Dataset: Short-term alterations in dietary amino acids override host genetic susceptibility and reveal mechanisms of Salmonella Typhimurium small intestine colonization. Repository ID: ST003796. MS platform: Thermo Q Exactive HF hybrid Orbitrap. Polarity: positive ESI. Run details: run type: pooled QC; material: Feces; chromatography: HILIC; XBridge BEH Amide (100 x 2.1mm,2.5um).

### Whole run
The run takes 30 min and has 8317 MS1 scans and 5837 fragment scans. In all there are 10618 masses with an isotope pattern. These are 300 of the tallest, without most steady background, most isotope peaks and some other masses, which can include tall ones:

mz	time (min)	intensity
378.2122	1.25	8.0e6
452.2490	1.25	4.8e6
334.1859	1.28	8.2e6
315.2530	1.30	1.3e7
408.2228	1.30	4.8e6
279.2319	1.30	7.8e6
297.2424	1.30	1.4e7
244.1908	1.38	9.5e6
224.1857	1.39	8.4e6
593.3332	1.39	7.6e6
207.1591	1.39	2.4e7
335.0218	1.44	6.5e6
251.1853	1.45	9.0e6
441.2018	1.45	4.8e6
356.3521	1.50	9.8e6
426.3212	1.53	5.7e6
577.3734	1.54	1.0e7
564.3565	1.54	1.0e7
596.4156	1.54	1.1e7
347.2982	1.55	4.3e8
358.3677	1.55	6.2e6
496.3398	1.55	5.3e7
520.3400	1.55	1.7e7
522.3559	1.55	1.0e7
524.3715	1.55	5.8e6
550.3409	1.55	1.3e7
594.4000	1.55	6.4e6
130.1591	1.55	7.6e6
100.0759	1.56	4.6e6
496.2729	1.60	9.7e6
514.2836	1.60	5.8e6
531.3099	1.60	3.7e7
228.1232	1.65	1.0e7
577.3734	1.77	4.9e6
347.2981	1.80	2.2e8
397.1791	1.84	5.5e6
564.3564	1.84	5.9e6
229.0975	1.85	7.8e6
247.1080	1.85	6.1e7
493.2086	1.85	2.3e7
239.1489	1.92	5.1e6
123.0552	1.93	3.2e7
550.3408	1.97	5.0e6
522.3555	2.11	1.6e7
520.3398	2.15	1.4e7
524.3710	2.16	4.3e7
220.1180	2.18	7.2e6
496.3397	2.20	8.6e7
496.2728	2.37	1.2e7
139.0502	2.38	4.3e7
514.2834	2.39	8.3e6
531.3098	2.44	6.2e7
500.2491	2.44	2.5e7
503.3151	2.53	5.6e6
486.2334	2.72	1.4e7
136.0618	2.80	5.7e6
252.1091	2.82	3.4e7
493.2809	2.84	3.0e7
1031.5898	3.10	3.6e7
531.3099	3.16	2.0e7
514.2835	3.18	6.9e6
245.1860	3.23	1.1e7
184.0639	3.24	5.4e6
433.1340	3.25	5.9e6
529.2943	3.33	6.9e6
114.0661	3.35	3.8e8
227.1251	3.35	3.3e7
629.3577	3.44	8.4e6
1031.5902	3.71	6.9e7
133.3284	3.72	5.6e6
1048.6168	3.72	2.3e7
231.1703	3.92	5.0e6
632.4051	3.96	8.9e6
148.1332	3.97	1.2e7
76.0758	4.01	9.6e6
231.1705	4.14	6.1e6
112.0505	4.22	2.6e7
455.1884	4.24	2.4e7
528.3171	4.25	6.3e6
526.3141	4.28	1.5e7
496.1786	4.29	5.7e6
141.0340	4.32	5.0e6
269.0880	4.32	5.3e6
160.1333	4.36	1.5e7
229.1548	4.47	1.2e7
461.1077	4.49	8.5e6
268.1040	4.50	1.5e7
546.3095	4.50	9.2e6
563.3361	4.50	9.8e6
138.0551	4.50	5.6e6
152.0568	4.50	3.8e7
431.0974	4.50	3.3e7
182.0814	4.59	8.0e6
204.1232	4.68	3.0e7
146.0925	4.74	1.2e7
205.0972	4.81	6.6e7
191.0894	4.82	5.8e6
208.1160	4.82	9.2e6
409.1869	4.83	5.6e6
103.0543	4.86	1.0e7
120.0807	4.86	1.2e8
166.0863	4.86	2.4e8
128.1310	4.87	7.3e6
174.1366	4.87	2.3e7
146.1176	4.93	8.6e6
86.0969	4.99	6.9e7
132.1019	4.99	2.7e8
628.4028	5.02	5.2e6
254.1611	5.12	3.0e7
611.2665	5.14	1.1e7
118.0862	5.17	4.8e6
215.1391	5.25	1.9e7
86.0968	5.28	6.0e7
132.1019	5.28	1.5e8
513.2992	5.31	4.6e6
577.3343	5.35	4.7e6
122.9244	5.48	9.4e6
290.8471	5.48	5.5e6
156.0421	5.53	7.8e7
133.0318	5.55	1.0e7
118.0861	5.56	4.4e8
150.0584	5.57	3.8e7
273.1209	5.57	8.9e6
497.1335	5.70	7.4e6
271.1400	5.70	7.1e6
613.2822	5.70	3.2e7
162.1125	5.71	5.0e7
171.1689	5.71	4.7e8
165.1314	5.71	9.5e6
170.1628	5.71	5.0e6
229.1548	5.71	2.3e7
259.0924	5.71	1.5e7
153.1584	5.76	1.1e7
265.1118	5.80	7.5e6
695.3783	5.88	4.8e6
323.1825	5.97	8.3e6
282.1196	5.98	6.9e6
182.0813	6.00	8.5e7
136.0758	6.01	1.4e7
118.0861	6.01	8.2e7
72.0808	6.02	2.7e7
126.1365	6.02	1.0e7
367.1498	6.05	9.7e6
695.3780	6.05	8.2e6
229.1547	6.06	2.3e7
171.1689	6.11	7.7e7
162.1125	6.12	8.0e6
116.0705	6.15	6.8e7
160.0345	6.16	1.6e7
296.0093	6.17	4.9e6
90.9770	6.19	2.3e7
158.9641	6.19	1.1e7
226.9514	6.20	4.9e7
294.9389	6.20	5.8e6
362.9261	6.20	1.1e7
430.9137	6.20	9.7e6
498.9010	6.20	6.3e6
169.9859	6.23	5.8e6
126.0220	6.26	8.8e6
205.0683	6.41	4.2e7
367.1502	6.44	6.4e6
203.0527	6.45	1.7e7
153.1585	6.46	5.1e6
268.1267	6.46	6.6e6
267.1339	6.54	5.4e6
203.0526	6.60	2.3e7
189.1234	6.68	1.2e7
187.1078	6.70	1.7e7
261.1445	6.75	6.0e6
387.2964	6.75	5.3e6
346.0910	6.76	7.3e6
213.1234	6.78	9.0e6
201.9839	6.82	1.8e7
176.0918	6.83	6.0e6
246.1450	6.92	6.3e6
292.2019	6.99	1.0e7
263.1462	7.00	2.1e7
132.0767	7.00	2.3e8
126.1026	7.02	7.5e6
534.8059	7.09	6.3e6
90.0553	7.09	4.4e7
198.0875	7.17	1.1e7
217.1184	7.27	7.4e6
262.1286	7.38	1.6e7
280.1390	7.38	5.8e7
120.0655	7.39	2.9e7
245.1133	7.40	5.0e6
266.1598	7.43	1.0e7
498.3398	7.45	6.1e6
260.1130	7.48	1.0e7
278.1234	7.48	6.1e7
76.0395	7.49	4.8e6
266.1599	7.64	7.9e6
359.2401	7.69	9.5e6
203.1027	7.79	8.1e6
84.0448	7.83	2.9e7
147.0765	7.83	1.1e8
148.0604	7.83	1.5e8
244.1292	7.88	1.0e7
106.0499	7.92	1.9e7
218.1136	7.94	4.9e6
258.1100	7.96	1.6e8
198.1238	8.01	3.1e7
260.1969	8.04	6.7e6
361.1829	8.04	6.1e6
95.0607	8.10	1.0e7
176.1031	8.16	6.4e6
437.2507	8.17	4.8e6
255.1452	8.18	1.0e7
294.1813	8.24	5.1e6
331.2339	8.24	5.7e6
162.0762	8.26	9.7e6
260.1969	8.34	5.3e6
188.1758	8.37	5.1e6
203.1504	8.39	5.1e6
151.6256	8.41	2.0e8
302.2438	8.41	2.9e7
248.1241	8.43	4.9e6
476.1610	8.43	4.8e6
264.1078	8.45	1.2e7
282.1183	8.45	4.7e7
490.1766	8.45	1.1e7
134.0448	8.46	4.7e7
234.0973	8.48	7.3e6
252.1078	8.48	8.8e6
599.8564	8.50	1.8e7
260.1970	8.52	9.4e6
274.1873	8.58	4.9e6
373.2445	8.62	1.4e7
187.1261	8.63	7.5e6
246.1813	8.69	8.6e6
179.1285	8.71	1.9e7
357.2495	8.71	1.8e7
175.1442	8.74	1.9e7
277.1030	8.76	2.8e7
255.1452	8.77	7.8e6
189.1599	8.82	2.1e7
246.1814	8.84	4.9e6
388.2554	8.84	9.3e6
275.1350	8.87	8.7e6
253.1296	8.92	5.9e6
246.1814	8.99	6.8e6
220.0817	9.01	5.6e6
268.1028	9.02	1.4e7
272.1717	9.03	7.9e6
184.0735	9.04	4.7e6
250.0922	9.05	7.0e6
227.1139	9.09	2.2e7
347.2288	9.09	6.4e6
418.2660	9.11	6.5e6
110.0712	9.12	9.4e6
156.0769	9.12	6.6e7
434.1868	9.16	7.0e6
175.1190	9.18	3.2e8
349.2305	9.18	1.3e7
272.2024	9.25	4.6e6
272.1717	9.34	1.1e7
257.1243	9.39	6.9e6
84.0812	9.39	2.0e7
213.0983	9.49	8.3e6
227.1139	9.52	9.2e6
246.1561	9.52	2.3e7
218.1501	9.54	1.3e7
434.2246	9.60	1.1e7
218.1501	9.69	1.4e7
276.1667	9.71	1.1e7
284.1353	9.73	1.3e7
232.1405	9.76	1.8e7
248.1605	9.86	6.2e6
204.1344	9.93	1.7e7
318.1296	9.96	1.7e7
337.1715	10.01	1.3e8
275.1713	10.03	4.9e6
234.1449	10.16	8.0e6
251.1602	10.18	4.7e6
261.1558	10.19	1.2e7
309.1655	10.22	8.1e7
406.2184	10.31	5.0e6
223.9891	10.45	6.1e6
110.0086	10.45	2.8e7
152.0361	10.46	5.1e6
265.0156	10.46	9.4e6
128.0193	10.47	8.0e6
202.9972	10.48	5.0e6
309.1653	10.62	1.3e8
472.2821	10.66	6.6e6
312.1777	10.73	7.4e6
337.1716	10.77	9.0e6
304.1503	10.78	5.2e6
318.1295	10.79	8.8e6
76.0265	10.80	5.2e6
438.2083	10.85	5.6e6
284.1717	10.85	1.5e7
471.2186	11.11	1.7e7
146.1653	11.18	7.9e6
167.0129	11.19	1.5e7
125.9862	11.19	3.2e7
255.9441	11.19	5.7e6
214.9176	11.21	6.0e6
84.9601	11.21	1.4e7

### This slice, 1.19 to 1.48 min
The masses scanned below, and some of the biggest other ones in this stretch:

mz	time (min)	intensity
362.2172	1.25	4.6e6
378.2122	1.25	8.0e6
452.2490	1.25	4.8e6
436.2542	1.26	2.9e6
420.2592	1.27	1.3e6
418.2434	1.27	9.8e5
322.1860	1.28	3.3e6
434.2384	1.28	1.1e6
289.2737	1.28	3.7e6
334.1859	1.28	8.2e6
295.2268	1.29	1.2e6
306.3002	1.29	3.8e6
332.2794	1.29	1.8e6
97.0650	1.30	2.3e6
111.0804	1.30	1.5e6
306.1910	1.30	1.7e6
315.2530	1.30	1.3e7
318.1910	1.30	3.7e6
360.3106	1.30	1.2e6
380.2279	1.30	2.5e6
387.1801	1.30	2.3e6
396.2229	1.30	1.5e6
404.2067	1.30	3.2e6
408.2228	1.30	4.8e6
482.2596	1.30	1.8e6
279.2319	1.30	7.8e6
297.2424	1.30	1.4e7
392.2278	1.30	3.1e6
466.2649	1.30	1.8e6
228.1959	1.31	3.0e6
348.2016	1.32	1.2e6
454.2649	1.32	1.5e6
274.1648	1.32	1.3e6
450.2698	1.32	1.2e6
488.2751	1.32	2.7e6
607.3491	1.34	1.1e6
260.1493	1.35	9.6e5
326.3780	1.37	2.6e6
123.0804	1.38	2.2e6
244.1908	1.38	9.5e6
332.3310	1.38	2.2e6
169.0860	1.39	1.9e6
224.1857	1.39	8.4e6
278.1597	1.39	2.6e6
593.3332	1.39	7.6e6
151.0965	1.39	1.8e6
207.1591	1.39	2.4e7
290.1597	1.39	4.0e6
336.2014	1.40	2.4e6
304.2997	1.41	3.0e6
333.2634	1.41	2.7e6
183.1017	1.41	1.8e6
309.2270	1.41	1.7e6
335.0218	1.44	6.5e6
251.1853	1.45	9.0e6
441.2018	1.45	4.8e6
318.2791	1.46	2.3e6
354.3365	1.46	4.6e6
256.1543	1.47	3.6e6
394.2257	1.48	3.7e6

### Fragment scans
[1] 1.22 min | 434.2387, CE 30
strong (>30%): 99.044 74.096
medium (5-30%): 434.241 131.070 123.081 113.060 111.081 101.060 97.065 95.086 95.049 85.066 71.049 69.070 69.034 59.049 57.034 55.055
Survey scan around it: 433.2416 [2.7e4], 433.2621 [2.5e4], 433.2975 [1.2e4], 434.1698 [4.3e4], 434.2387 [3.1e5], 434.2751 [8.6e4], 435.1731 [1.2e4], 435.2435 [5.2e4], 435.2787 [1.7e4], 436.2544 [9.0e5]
Ion formula C20H36NO9+; adduct and structure open.

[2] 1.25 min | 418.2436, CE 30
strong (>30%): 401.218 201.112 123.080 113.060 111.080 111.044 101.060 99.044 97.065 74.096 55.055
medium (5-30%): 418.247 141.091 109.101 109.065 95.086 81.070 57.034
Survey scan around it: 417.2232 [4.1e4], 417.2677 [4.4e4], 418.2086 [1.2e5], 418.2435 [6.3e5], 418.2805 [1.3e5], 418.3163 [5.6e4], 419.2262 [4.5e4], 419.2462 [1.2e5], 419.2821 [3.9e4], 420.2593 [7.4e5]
Fragments: 99.044 C5H7O2+, 97.065 C6H9O+. Best ion formula, uncertain: C20H36NO8+.

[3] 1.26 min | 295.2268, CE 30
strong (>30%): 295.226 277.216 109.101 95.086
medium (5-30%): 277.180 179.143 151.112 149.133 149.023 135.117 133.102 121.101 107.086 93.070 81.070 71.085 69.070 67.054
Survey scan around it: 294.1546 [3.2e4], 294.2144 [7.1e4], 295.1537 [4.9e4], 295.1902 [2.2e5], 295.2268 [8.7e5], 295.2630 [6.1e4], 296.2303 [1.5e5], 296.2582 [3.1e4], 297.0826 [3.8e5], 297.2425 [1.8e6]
Peaks explained: 277.216 C18H29O2+, 109.101 C8H13+, 95.086 C7H11+, 81.070 C6H9+. Ion formula C18H31O3+; adduct and structure open.

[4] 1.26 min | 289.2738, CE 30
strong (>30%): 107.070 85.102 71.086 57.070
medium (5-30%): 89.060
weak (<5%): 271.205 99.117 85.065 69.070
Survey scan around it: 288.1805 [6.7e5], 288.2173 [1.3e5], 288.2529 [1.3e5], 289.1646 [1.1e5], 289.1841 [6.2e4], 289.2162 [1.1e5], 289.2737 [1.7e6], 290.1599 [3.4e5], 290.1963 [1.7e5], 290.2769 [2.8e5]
Assigned ions: 85.102 C6H13+, 71.086 C5H11+, 57.070 C4H9+. Ion formula C17H37O3+; adduct and structure open. Class: Organooxygen compounds.

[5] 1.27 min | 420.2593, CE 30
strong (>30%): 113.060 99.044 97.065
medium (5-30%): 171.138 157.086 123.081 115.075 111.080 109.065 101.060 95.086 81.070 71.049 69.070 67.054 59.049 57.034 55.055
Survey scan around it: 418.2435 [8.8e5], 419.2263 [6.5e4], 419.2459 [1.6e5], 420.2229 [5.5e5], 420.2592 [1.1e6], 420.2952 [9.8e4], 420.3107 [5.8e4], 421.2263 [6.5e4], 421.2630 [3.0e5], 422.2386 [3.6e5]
Peaks explained: 113.060 C6H9O2+, 99.044 C5H7O2+, 97.065 C6H9O+. C20H38NO8+; most likely C20H34O8 as [M+NH4]+. No structure assigned.

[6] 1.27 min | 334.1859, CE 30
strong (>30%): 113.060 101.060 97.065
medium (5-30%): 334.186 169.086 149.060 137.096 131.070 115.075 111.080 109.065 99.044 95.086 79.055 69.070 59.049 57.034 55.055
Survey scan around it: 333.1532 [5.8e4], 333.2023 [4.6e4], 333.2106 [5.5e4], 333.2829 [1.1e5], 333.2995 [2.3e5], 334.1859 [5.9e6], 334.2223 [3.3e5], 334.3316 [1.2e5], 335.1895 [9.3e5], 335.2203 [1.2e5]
Fragment formulas: 113.060 C6H9O2+, 101.060 C5H9O2+, 97.065 C6H9O+, 69.070 C5H9+. Ion formula C15H28NO7+; adduct and structure open.

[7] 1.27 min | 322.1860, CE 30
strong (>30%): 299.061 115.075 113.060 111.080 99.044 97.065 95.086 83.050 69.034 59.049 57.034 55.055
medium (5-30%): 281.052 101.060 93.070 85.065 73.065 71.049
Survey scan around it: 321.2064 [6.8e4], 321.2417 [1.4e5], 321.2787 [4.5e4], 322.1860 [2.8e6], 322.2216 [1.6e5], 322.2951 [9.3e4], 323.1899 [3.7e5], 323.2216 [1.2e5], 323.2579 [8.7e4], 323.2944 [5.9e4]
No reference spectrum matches. No confident formula. By mass alone: 111.080 C7H11O+, 99.044 C5H7O2+, 97.065 C6H9O+, 57.034 C3H5O+, 55.055 C4H7+.

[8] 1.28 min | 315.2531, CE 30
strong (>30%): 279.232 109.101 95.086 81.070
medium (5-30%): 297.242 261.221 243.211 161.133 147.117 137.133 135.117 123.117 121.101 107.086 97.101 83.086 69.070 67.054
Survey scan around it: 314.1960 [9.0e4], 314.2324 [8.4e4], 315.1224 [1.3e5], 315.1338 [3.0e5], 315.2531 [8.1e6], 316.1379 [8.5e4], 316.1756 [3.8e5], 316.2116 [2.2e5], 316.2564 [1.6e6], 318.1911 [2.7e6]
Peaks explained: 279.232 C18H31O2+, 109.101 C8H13+, 95.086 C7H11+, 81.070 C6H9+. C18H35O4+; most likely C18H34O4 as [M+H]+. No structure assigned.
Chance of each structure for C18H34O4 [M+H]+:
18-hydroxy-(9,10)-epoxy-octadecanoate, O=C(O)CCCCCCCC1OC1CCCCCCCCO 10%
something else 90%

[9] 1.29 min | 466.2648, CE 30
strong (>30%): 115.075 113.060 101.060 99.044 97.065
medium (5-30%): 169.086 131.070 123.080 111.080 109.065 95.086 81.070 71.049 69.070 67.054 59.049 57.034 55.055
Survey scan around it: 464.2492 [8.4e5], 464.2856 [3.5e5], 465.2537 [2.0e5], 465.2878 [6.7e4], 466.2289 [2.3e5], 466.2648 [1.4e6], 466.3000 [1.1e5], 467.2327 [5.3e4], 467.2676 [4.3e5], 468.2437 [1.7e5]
Peaks explained: 113.060 C6H9O2+, 101.060 C5H9O2+, 99.044 C5H7O2+, 97.065 C6H9O+. C21H40NO10+; most likely C21H36O10 as [M+NH4]+. No structure assigned.

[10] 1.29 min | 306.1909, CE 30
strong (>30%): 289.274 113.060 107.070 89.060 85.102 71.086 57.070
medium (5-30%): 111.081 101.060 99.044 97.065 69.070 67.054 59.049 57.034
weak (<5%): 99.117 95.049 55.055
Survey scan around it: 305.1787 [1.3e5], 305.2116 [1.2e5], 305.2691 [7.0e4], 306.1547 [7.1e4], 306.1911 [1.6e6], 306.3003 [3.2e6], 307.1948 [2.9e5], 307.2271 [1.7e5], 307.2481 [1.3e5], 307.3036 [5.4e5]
Assigned product ions: 113.060 C6H9O2+, 107.070 C4H11O3+, 89.060 C4H9O2+, 85.102 C6H13+, 71.086 C5H11+, 57.070 C4H9+. Ion formula C14H28NO6+; adduct and structure open.

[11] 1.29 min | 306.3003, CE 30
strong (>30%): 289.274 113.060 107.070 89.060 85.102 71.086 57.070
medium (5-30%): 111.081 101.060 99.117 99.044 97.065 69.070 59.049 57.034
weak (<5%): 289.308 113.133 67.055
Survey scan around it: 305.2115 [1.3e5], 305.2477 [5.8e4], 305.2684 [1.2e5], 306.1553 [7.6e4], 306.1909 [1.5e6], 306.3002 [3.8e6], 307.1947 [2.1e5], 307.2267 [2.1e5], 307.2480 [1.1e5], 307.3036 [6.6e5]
Assigned product ions: 289.274 C17H37O3+, 107.070 C4H11O3+, 97.065 C6H9O+, 85.102 C6H13+, 71.086 C5H11+, 57.070 C4H9+. C17H40NO3+; most likely C17H36O3 as [M+NH4]+. No structure assigned.
Chance of each structure for C17H36O3 [M+NH4]+:
2-(2-tridecoxyethoxy)ethanol, CCCCCCCCCCCCCOCCOCCO 16%
something else 84%

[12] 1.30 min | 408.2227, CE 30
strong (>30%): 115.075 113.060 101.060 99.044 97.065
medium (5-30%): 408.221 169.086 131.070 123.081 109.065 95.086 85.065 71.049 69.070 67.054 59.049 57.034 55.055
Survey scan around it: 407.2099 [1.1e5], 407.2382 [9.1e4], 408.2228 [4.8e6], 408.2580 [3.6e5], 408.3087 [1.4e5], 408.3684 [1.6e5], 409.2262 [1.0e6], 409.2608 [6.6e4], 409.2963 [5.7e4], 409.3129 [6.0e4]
Peaks explained: 115.075 C6H11O2+, 113.060 C6H9O2+, 101.060 C5H9O2+, 97.065 C6H9O+. C18H34NO9+; most likely C18H30O9 as [M+NH4]+. No structure assigned.

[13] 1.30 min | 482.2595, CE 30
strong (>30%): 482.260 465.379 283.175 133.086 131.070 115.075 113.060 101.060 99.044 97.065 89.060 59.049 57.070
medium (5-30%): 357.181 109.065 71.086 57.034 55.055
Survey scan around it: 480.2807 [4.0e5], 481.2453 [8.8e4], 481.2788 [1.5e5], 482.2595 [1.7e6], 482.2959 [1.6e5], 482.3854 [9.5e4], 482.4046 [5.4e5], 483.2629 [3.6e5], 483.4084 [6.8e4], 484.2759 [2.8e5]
Best ion formula, uncertain: C21H40NO11+. This spectrum alone may not be enough to confirm it.

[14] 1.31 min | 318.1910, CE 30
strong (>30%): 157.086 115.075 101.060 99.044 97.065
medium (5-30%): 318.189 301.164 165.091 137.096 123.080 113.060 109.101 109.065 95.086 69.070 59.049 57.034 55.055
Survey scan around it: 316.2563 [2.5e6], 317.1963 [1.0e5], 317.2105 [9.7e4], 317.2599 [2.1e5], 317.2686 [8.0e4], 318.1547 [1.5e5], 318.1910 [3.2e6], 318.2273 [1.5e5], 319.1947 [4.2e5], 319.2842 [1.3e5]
Assigned ions: 157.086 C8H13O3+, 99.044 C5H7O2+, 97.065 C6H9O+. Ion formula C15H28NO6+; adduct and structure open.

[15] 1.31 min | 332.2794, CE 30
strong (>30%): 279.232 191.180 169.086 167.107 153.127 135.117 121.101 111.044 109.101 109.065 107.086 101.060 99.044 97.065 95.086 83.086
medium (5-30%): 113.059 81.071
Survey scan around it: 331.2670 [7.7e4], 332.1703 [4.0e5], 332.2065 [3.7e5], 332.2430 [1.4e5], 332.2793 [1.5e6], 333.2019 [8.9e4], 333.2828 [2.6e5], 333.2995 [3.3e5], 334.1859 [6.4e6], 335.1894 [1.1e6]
Appears at about the same time as scan 8, and together they fit one molecule, C18H34O4, as [M+H]+ there and [M+NH4]+ here. So this ion is probably C18H38NO4+.

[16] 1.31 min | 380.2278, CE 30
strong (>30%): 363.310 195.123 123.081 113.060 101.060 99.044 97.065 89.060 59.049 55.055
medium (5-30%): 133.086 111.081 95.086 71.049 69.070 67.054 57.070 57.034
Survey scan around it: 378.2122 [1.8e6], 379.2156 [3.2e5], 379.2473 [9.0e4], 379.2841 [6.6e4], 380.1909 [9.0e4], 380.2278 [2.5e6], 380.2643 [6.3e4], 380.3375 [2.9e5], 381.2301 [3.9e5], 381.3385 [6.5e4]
Fragment formulas: 99.044 C5H7O2+, 97.065 C6H9O+. C17H34NO8+; most likely C17H30O8 as [M+NH4]+. No structure assigned.

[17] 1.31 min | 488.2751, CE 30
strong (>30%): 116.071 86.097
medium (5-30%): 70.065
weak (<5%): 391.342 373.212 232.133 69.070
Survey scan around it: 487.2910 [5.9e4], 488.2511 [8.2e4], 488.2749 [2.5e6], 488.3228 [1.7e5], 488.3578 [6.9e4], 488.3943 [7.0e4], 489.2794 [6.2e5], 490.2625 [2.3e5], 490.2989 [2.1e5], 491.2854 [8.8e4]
Assigned ions: 116.071 C5H10NO2+, 86.097 C5H12N+, 70.065 C4H8N+, 69.070 C5H9+. Best ion formula, uncertain: C26H38N3O6+. Class: Carboxylic acids and derivatives.

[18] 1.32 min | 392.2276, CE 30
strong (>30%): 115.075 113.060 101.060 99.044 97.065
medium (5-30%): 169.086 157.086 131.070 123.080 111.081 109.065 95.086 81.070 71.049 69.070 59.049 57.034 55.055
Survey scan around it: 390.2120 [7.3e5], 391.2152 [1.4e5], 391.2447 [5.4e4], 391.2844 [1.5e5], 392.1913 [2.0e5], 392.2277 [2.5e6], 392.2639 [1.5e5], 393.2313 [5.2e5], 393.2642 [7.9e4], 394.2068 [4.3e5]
Assigned ions: 113.060 C6H9O2+, 97.065 C6H9O+. C18H34NO8+; most likely C18H30O8 as [M+NH4]+. No structure assigned.
Chance of each structure for C18H30O8 [M+NH4]+:
CC(OCC1CO1)C(OCC1CO1)C(OCC1CO1)C(C)OCC1CO1 7%
C(OCC(COCC1CO1)C(COCC1CO1)COCC1CO1)C1CO1 4%
something else 89%

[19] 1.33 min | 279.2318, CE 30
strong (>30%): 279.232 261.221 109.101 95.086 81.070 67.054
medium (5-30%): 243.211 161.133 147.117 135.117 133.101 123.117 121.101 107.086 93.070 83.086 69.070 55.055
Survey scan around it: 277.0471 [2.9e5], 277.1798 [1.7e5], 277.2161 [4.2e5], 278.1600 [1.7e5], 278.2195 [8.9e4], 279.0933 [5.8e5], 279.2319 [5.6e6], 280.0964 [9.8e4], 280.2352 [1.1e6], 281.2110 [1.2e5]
Appears at about the same time as scan 8, and the two masses fit one molecule, C18H34O4, as [M+H]+ there and [M+H-2H2O]+ here. The ion is then C18H31O2+.

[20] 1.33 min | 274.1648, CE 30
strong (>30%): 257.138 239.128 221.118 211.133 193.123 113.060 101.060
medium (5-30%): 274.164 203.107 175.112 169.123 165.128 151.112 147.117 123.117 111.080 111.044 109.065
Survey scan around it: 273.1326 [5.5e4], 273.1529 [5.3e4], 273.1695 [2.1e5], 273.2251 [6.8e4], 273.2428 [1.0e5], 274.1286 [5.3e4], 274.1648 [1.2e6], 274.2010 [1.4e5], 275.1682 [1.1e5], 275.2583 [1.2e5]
Assigned product ions: 257.138 C13H21O5+, 239.128 C13H19O4+. Ion formula C13H24NO5+; adduct and structure open.

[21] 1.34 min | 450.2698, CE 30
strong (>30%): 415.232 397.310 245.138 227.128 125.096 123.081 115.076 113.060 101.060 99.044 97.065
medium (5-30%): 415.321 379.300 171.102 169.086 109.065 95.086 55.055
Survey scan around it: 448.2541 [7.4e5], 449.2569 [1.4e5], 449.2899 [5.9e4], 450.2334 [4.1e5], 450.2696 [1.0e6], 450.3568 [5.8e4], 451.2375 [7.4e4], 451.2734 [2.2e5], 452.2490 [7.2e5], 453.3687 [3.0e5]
C21H40NO9+; most likely C21H36O9 as [M+NH4]+. No structure assigned.

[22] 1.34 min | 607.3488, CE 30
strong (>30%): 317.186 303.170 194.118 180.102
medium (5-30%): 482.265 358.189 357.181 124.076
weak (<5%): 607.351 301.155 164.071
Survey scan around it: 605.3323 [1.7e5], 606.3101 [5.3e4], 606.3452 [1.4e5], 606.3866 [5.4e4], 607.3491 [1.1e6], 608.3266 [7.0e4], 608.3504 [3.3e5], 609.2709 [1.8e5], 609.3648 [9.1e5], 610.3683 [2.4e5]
Fragment formulas: 317.186 C18H25N2O3+, 194.118 C11H16NO2+. C34H47N4O6+; most likely C34H46N4O6 as [M+H]+. No structure assigned. Class: Tetrapyrroles and derivatives.

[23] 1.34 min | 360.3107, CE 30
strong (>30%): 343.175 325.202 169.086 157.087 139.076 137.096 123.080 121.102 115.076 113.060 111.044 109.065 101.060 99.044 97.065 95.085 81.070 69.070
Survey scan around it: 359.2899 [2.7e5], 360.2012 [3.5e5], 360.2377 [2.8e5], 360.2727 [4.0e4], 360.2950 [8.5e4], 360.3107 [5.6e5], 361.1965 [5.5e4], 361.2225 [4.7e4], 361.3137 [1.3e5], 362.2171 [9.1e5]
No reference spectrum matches. Tentative formulas, best first: C20H42NO4+, score 0.91. If C20H42NO4+: assigned product ions: 123.080 C8H11O+, 109.065 C7H9O+, 99.044 C5H7O2+, 97.065 C6H9O+. The spectrum may be mixed.

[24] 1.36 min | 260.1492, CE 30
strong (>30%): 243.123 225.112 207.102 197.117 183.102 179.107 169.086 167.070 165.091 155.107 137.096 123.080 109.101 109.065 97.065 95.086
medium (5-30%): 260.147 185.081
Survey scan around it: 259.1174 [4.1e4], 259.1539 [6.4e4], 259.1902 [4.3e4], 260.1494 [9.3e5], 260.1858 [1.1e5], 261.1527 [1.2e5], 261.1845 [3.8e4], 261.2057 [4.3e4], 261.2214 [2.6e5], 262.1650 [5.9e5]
Assigned product ions: 225.112 C12H17O4+, 179.107 C11H15O2+, 137.096 C9H13O+, 97.065 C6H9O+. Ion formula C12H22NO5+; adduct and structure open.

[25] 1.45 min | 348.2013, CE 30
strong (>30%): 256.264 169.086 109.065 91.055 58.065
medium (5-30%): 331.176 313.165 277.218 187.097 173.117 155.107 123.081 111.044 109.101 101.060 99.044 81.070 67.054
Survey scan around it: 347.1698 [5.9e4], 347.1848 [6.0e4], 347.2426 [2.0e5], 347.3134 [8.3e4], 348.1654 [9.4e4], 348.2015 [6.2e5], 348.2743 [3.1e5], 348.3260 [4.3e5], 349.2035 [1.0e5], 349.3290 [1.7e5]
Fragment formulas: 173.117 C9H17O3+, 169.086 C9H13O3+, 155.107 C9H15O2+, 123.081 C8H11O+, 109.065 C7H9O+, 91.055 C7H7+. Best ion formula, uncertain: C16H30NO7+. The spectrum may be mixed.

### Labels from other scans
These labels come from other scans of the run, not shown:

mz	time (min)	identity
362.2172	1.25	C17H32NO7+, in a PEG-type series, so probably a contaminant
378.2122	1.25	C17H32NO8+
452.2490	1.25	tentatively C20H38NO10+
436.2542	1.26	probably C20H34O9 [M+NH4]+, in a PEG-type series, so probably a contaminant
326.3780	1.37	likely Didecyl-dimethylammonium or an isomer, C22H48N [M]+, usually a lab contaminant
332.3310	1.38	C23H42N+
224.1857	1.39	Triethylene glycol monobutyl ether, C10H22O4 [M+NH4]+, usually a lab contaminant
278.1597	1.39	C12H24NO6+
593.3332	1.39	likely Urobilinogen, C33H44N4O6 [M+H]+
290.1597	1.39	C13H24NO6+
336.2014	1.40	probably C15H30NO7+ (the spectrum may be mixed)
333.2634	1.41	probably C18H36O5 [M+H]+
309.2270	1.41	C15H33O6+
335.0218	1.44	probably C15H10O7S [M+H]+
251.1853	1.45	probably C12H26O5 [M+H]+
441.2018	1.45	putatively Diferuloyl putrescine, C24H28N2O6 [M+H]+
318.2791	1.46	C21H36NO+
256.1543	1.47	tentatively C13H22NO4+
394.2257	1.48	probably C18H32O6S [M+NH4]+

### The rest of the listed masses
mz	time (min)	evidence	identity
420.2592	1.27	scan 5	probably C20H34O8 [M+NH4]+
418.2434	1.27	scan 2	tentatively C20H36NO8+
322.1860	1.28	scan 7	unknown
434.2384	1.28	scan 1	C20H36NO9+
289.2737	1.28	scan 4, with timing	probably [M+H]+ of the molecule that gives 306.3002 (C17H36O3)
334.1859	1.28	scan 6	C15H28NO7+
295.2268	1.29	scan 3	C18H31O3+
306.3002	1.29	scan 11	probably C17H36O3 [M+NH4]+
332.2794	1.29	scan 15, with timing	probably [M+NH4]+ of the molecule that gives 315.2530 (C18H34O4)
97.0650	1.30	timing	probably an in-source fragment of the molecule that gives 408.2228 (C18H30O9)
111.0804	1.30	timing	probably an in-source fragment of the molecule that gives 392.2278 (C18H30O8), in a PEG-type series, so probably a contaminant
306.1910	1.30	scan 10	C14H28NO6+
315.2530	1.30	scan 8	probably C18H34O4 [M+H]+
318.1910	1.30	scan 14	C15H28NO6+, in a PEG-type series, so probably a contaminant
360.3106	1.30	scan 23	unknown
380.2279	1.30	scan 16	probably C17H30O8 [M+NH4]+
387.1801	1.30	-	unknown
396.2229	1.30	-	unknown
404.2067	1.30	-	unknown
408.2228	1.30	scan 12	probably C18H30O9 [M+NH4]+
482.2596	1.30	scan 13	tentatively C21H40NO11+
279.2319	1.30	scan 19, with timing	probably [M+H-2H2O]+ of the molecule that gives 315.2530 (C18H34O4)
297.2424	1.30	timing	probably [M+H-H2O]+ of the molecule that gives 315.2530 (C18H34O4)
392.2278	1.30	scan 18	probably C18H30O8 [M+NH4]+, in a PEG-type series, so probably a contaminant
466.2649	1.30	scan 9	probably C21H36O10 [M+NH4]+
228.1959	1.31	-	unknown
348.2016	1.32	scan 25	tentatively C16H30NO7+ (the spectrum may be mixed), in a PEG-type series, so probably a contaminant
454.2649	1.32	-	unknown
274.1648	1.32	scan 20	C13H24NO5+, in a PEG-type series, so probably a contaminant
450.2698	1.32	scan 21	probably C21H36O9 [M+NH4]+, in a PEG-type series, so probably a contaminant
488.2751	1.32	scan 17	tentatively C26H38N3O6+
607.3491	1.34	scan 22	probably C34H46N4O6 [M+H]+
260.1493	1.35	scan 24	C12H22NO5+, in a PEG-type series, so probably a contaminant
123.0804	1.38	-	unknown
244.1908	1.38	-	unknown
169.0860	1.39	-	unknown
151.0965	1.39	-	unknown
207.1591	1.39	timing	probably [M+H]+ of the molecule that gives 224.1857 (Triethylene glycol monobutyl ether), usually a lab contaminant
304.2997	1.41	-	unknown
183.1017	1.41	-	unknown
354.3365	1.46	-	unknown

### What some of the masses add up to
- At 1.29 min, 2 masses probably come from one molecule, C17H36O3: 306.3002 [M+NH4]+ and 289.2737 [M+H]+.
- At 1.30 min, 4 masses probably come from one molecule, C18H34O4: 315.2530 [M+H]+, 332.2794 [M+NH4]+, 297.2424 [M+H-H2O]+ and 279.2319 [M+H-2H2O]+.
- At 1.30 min, 2 masses probably come from one molecule, C18H30O9: 408.2228 [M+NH4]+ and 97.0650 fragment.
- At 1.30 min, 2 masses probably come from one molecule, C18H30O8, in a PEG-type series, so probably a contaminant: 392.2278 [M+NH4]+ and 111.0804 fragment.
- At 1.39 min, 2 masses probably come from one molecule, Triethylene glycol monobutyl ether (C10H22O4), usually a lab contaminant: 224.1857 [M+NH4]+ and 207.1591 [M+H]+.